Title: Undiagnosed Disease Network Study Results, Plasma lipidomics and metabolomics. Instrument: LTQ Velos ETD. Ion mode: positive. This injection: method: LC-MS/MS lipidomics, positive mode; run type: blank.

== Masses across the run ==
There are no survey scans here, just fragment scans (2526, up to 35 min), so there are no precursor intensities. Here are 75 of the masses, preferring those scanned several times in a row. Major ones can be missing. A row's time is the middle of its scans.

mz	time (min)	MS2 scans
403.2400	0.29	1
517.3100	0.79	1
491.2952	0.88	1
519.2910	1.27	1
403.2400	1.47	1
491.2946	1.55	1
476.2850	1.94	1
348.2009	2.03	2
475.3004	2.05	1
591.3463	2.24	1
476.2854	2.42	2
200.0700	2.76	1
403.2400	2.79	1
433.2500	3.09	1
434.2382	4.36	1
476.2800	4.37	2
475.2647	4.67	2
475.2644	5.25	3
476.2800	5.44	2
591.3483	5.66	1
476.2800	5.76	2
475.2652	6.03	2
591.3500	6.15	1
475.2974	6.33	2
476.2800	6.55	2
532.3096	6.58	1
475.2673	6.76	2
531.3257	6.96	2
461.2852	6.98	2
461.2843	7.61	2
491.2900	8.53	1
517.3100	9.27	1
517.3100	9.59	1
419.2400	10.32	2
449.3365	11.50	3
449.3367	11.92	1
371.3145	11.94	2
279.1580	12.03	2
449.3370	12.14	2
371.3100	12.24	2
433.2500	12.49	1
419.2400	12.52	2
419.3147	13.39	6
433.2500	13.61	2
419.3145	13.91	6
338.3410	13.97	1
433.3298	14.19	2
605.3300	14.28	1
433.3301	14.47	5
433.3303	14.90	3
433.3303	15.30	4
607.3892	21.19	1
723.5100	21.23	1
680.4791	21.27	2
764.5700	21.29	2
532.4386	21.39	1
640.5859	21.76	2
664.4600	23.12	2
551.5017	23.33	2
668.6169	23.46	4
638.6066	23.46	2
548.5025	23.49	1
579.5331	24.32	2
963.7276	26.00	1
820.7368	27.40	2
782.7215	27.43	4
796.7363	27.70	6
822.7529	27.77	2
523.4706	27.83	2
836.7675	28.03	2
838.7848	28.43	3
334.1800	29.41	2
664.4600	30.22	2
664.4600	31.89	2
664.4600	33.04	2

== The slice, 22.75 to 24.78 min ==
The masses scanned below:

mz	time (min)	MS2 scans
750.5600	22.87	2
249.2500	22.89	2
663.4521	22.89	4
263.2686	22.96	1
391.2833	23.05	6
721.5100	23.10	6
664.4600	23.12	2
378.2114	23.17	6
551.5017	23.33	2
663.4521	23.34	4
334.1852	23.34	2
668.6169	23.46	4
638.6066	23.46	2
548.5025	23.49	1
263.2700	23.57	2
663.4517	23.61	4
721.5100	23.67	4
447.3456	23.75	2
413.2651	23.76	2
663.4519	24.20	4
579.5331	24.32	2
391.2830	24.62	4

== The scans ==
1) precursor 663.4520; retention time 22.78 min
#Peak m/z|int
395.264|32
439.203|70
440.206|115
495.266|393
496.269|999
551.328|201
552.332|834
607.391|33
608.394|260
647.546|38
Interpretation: [M+H]+ of C42H63O4P, probably Tris(2,4-di-tert-butylphenyl)phosphate, CC(C)(C)c1ccc(OP(=O)(Oc2ccc(C(C)(C)C)cc2C(C)(C)C)Oc2ccc(C(C)(C)C)cc2C(C)(C)C)c(C(C)(C)C)c1. Likely class: Organic phosphoric acids and derivatives.
Peaks: m/z 439.203 C26H32O4P+ | m/z 495.266 C30H40O4P+ | m/z 496.269 C30H41O4P+• | m/z 551.328 C34H48O4P+ | m/z 552.332 C34H49O4P+• | m/z 608.394 C38H57O4P+•
Structure candidates for C42H63O4P [M+H]+, most likely first: 0.82 Tris(2,4-di-tert-butylphenyl)phosphate, CC(C)(C)c1ccc(OP(=O)(Oc2ccc(C(C)(C)C)cc2C(C)(C)C)Oc2ccc(C(C)(C)C)cc2C(C)(C)C)c(C(C)(C)C)c1 | 0.18 something else

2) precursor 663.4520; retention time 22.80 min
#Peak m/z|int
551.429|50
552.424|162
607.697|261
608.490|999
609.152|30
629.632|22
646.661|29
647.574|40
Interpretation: The ion is C42H64O4P+. A better scan would help confirm this. Some main peaks are unassigned, so the spectrum may be mixed.

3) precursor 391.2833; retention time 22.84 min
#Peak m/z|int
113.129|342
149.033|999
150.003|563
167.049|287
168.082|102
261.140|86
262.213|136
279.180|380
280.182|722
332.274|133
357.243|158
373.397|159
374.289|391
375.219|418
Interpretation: Tentative composition C24H39O4+. A better scan would help confirm this. Some main peaks are unassigned, so the spectrum may be mixed.

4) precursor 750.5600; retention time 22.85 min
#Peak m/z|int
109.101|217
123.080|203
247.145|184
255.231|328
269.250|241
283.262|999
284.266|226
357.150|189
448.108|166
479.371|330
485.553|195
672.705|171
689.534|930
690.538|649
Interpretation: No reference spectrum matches. No confident formula. Losses from the precursor: C2H4O2 to 690.538. Small ions: 109.101 C8H13+.

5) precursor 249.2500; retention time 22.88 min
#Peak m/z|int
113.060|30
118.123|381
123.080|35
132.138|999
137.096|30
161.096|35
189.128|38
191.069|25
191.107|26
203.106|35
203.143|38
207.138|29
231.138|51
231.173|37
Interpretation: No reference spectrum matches. No confident formula.

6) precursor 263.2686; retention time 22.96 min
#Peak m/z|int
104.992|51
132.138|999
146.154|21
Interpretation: Tentative composition C14H35N2O2+.
Peaks: m/z 132.138 C7H18NO+

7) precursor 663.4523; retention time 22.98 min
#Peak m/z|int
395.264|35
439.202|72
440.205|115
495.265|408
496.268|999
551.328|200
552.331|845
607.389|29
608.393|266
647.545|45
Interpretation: [M+H]+ of C42H63O4P, probably Tris(2,4-di-tert-butylphenyl)phosphate, CC(C)(C)c1ccc(OP(=O)(Oc2ccc(C(C)(C)C)cc2C(C)(C)C)Oc2ccc(C(C)(C)C)cc2C(C)(C)C)c(C(C)(C)C)c1.

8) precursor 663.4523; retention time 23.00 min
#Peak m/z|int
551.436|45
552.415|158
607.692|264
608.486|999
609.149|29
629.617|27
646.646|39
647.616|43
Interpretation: The ion is C42H64O4P+. A better scan would help confirm this. Some main peaks are unassigned, so the spectrum may be mixed.

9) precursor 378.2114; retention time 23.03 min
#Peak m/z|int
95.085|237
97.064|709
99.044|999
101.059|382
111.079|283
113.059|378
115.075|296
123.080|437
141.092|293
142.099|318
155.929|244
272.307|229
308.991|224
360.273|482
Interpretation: Tentative composition C17H32NO8+. The call may need more than this one scan.
Peaks: m/z 95.085 C7H11+ | m/z 97.064 C6H9O+ | m/z 99.044 C5H7O2+ | m/z 101.059 C5H9O2+ | m/z 111.079 C7H11O+ | m/z 113.059 C6H9O2+ | m/z 115.075 C6H11O2+ | m/z 123.080 C8H11O+ | m/z 141.092 C8H13O2+

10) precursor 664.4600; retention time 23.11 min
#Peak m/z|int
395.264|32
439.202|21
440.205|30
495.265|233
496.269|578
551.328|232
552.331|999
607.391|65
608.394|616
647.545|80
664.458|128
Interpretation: Tentative composition C42H64O4P+. What was isolated is the M+1 isotope of that ion.

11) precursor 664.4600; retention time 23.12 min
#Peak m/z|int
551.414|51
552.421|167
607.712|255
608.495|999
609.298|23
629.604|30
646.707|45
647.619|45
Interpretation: Tentative composition C42H64O4P+. What was isolated is the M+1 isotope of that ion.

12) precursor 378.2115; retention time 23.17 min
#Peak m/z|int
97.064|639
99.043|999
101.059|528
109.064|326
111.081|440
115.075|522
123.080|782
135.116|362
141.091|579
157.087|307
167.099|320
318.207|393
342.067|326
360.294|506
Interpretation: Tentative composition C17H32NO8+. The call may need more than this one scan.
Peaks: m/z 97.064 C6H9O+ | m/z 99.043 C5H7O2+ | m/z 101.059 C5H9O2+ | m/z 109.064 C7H9O+ | m/z 111.081 C7H11O+ | m/z 115.075 C6H11O2+ | m/z 123.080 C8H11O+ | m/z 135.116 C10H15+ | m/z 141.091 C8H13O2+ | m/z 157.087 C8H13O3+
Structure candidates for C17H28O8 [M+NH4]+, most likely first: 0.13 C(OCC(COCC1CO1)(COCC1CO1)COCC1CO1)C1CO1 | 0.87 something else

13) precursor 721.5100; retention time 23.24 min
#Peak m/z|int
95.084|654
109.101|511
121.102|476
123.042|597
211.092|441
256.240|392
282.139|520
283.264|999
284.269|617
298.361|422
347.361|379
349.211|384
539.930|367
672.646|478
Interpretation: A weak lead: PS O-31:2, C37H70NO9P, [M+NH4]+.
Peaks: m/z 109.101 C8H13+ | m/z 121.102 C9H13+ | m/z 211.092 C6H15N2O6+ | m/z 283.264 C18H35O2+

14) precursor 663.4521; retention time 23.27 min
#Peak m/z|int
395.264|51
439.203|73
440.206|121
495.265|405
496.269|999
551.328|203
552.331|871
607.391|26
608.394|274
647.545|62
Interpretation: [M+H]+ of C42H63O4P, probably Tris(2,4-di-tert-butylphenyl)phosphate, CC(C)(C)c1ccc(OP(=O)(Oc2ccc(C(C)(C)C)cc2C(C)(C)C)Oc2ccc(C(C)(C)C)cc2C(C)(C)C)c(C(C)(C)C)c1.

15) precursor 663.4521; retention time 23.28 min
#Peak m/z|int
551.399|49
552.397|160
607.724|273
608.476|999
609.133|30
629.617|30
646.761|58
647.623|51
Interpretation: The ion is C42H64O4P+. A better scan would help confirm this.

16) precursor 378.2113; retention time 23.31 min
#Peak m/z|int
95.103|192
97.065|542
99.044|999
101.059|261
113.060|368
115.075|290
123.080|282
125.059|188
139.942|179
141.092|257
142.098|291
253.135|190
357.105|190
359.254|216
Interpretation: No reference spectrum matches. Tentative formulas, best first: C17H32NO8+ 0.32. Small ions: 141.092 C8H13O2+.

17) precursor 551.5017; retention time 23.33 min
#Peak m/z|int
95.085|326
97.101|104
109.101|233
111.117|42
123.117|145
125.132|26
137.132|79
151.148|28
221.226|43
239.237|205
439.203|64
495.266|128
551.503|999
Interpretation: The ion is C35H67O4+. Likely class: Glycerolipids.
Peaks: m/z 95.085 C7H11+ | m/z 97.101 C7H13+ | m/z 109.101 C8H13+ | m/z 111.117 C8H15+ | m/z 123.117 C9H15+ | m/z 125.132 C9H17+ | m/z 137.132 C10H17+ | m/z 151.148 C11H19+ | m/z 221.226 C16H29+ | m/z 239.237 C16H31O+ | m/z 551.503 precursor

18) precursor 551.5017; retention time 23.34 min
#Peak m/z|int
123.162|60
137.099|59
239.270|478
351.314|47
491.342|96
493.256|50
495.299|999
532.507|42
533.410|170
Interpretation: The ion is C35H67O4+. A better scan would help confirm this.

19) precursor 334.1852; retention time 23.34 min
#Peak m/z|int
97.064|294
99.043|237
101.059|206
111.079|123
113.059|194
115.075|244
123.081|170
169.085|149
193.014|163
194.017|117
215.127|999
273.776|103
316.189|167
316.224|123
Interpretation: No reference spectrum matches. Tentative formulas, best first: C15H28NO7+ 0.37. Small ions: 123.081 C8H11O+.

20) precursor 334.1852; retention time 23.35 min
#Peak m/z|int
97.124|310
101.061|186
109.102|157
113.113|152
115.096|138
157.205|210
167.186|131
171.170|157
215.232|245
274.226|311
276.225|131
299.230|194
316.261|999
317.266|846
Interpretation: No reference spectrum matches. No confident formula. Small ions: 109.102 C8H13+, 101.061 C5H9O2+.

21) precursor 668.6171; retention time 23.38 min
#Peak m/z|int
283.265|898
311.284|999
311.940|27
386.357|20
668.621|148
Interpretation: Tentative composition C41H82NO5+. A better scan would help confirm this.

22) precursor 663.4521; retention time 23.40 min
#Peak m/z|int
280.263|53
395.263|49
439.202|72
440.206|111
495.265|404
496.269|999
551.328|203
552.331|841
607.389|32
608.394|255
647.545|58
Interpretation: [M+H]+ of C42H63O4P, probably Tris(2,4-di-tert-butylphenyl)phosphate, CC(C)(C)c1ccc(OP(=O)(Oc2ccc(C(C)(C)C)cc2C(C)(C)C)Oc2ccc(C(C)(C)C)cc2C(C)(C)C)c(C(C)(C)C)c1.

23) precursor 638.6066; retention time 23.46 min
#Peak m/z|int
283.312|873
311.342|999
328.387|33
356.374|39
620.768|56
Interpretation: Tentative composition C40H80NO4+. A better scan would help confirm this. Some main peaks are unassigned, so the spectrum may be mixed.

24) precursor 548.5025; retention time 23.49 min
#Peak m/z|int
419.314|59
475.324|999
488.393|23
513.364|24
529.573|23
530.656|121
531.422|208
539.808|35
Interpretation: The ion is C35H66NO3+. A better scan would help confirm this. Some main peaks are unassigned, so the spectrum may be mixed.

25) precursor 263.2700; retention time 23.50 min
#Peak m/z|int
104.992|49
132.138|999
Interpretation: Tentative composition C14H35N2O2+.
Peaks: m/z 132.138 C7H18NO+

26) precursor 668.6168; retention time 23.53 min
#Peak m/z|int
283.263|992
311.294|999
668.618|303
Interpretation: Tentative composition C41H82NO5+.
Peaks: m/z 283.263 C18H35O2+ | m/z 311.294 C20H39O2+ | m/z 668.618 precursor

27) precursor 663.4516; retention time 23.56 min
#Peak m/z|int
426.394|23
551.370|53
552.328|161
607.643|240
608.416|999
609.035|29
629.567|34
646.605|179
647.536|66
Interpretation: [M+H]+ of C42H63O4P, probably Tris(2,4-di-tert-butylphenyl)phosphate, CC(C)(C)c1ccc(OP(=O)(Oc2ccc(C(C)(C)C)cc2C(C)(C)C)Oc2ccc(C(C)(C)C)cc2C(C)(C)C)c(C(C)(C)C)c1. Likely class: Organic phosphoric acids and derivatives. A better scan would help confirm this.
Structure candidates for C42H63O4P [M+H]+, most likely first: 0.77 Tris(2,4-di-tert-butylphenyl)phosphate, CC(C)(C)c1ccc(OP(=O)(Oc2ccc(C(C)(C)C)cc2C(C)(C)C)Oc2ccc(C(C)(C)C)cc2C(C)(C)C)c(C(C)(C)C)c1 | 0.23 something else

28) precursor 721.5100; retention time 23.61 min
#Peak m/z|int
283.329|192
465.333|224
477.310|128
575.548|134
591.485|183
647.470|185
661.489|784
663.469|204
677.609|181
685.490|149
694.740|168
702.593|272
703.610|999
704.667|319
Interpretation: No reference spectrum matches. No confident formula. Losses from the precursor: 2 H2O to 685.490, C2H4O2 to 661.489.

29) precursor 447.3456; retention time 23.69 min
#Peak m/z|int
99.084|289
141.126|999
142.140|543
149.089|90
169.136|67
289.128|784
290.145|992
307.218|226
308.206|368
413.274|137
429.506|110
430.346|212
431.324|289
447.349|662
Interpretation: Tentative composition C28H47O4+. Some main peaks are unassigned, so the spectrum may be mixed.

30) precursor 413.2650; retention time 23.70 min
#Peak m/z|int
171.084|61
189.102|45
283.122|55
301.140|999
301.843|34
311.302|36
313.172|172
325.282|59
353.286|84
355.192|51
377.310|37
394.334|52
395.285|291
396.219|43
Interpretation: Tentative composition C24H38NaO4+. Likely class: Benzene and substituted derivatives.
Peaks: m/z 301.140 C16H22NaO4+
Structure candidates for C24H38O4 [M+Na]+, most likely first: 0.07 Diisooctyl phthalate, CC(C)CCCCCOC(=O)c1ccccc1C(=O)OCCCCCC(C)C | 0.04 Dioctyl Phthalate, CCCCCCCCOC(=O)c1ccccc1C(=O)OCCCCCCCC | 0.89 something else

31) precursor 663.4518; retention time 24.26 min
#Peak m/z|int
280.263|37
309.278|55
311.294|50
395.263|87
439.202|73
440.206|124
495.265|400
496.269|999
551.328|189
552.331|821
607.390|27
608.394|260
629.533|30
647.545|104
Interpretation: [M+H]+ of C42H63O4P, probably Tris(2,4-di-tert-butylphenyl)phosphate, CC(C)(C)c1ccc(OP(=O)(Oc2ccc(C(C)(C)C)cc2C(C)(C)C)Oc2ccc(C(C)(C)C)cc2C(C)(C)C)c(C(C)(C)C)c1.

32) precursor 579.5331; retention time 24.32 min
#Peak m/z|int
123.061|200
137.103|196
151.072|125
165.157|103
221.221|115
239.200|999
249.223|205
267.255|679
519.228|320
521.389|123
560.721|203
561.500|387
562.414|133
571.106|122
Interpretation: The ion is C37H71O4+. A better scan would help confirm this.

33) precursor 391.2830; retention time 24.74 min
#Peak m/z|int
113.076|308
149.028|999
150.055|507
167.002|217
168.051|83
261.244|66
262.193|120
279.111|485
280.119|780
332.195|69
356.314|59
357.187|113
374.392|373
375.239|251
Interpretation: Tentative composition C24H39O4+. Some main peaks are unassigned, so the spectrum may be mixed.

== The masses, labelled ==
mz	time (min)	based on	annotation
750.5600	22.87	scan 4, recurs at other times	unassigned (perhaps background, or a peak's tail)
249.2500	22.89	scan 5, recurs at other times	unassigned (perhaps background, or a peak's tail)
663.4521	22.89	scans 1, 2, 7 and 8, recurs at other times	likely Tris(2,4-di-tert-butylphenyl)phosphate, C42H63O4P [M+H]+, usually a lab contaminant (perhaps background, or a peak's tail)
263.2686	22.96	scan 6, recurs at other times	tentatively C14H35N2O2+ (perhaps background, or a peak's tail)
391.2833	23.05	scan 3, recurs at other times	tentatively C24H39O4+ (the spectrum may be mixed) (perhaps background, or a peak's tail)
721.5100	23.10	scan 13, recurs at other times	tentatively PS O-31:2, C37H70NO9P [M+NH4]+ (perhaps background, or a peak's tail)
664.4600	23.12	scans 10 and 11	perhaps an isotope peak of C42H64O4P+
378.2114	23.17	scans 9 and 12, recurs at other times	tentatively C17H32NO8+ (perhaps background, or a peak's tail)
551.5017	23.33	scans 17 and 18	C35H67O4+
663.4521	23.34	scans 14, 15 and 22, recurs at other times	likely Tris(2,4-di-tert-butylphenyl)phosphate, C42H63O4P [M+H]+, usually a lab contaminant (perhaps background, or a peak's tail)
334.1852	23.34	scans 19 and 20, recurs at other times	unassigned (perhaps background, or a peak's tail)
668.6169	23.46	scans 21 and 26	tentatively C41H82NO5+
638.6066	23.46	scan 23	tentatively C40H80NO4+ (the spectrum may be mixed)
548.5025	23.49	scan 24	probably C35H66NO3+ (the spectrum may be mixed)
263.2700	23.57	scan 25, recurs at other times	tentatively C14H35N2O2+ (perhaps background, or a peak's tail)
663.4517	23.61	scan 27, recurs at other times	likely Tris(2,4-di-tert-butylphenyl)phosphate, C42H63O4P [M+H]+, usually a lab contaminant (perhaps background, or a peak's tail)
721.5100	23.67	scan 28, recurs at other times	unassigned (perhaps background, or a peak's tail)
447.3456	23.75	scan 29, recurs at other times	tentatively C28H47O4+ (the spectrum may be mixed) (perhaps background, or a peak's tail)
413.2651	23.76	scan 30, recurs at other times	tentatively C24H38NaO4+ (perhaps background, or a peak's tail)
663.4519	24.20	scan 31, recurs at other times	likely Tris(2,4-di-tert-butylphenyl)phosphate, C42H63O4P [M+H]+, usually a lab contaminant (perhaps background, or a peak's tail)
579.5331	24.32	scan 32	probably C37H71O4+
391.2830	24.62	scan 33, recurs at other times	tentatively C24H39O4+ (the spectrum may be mixed) (perhaps background, or a peak's tail)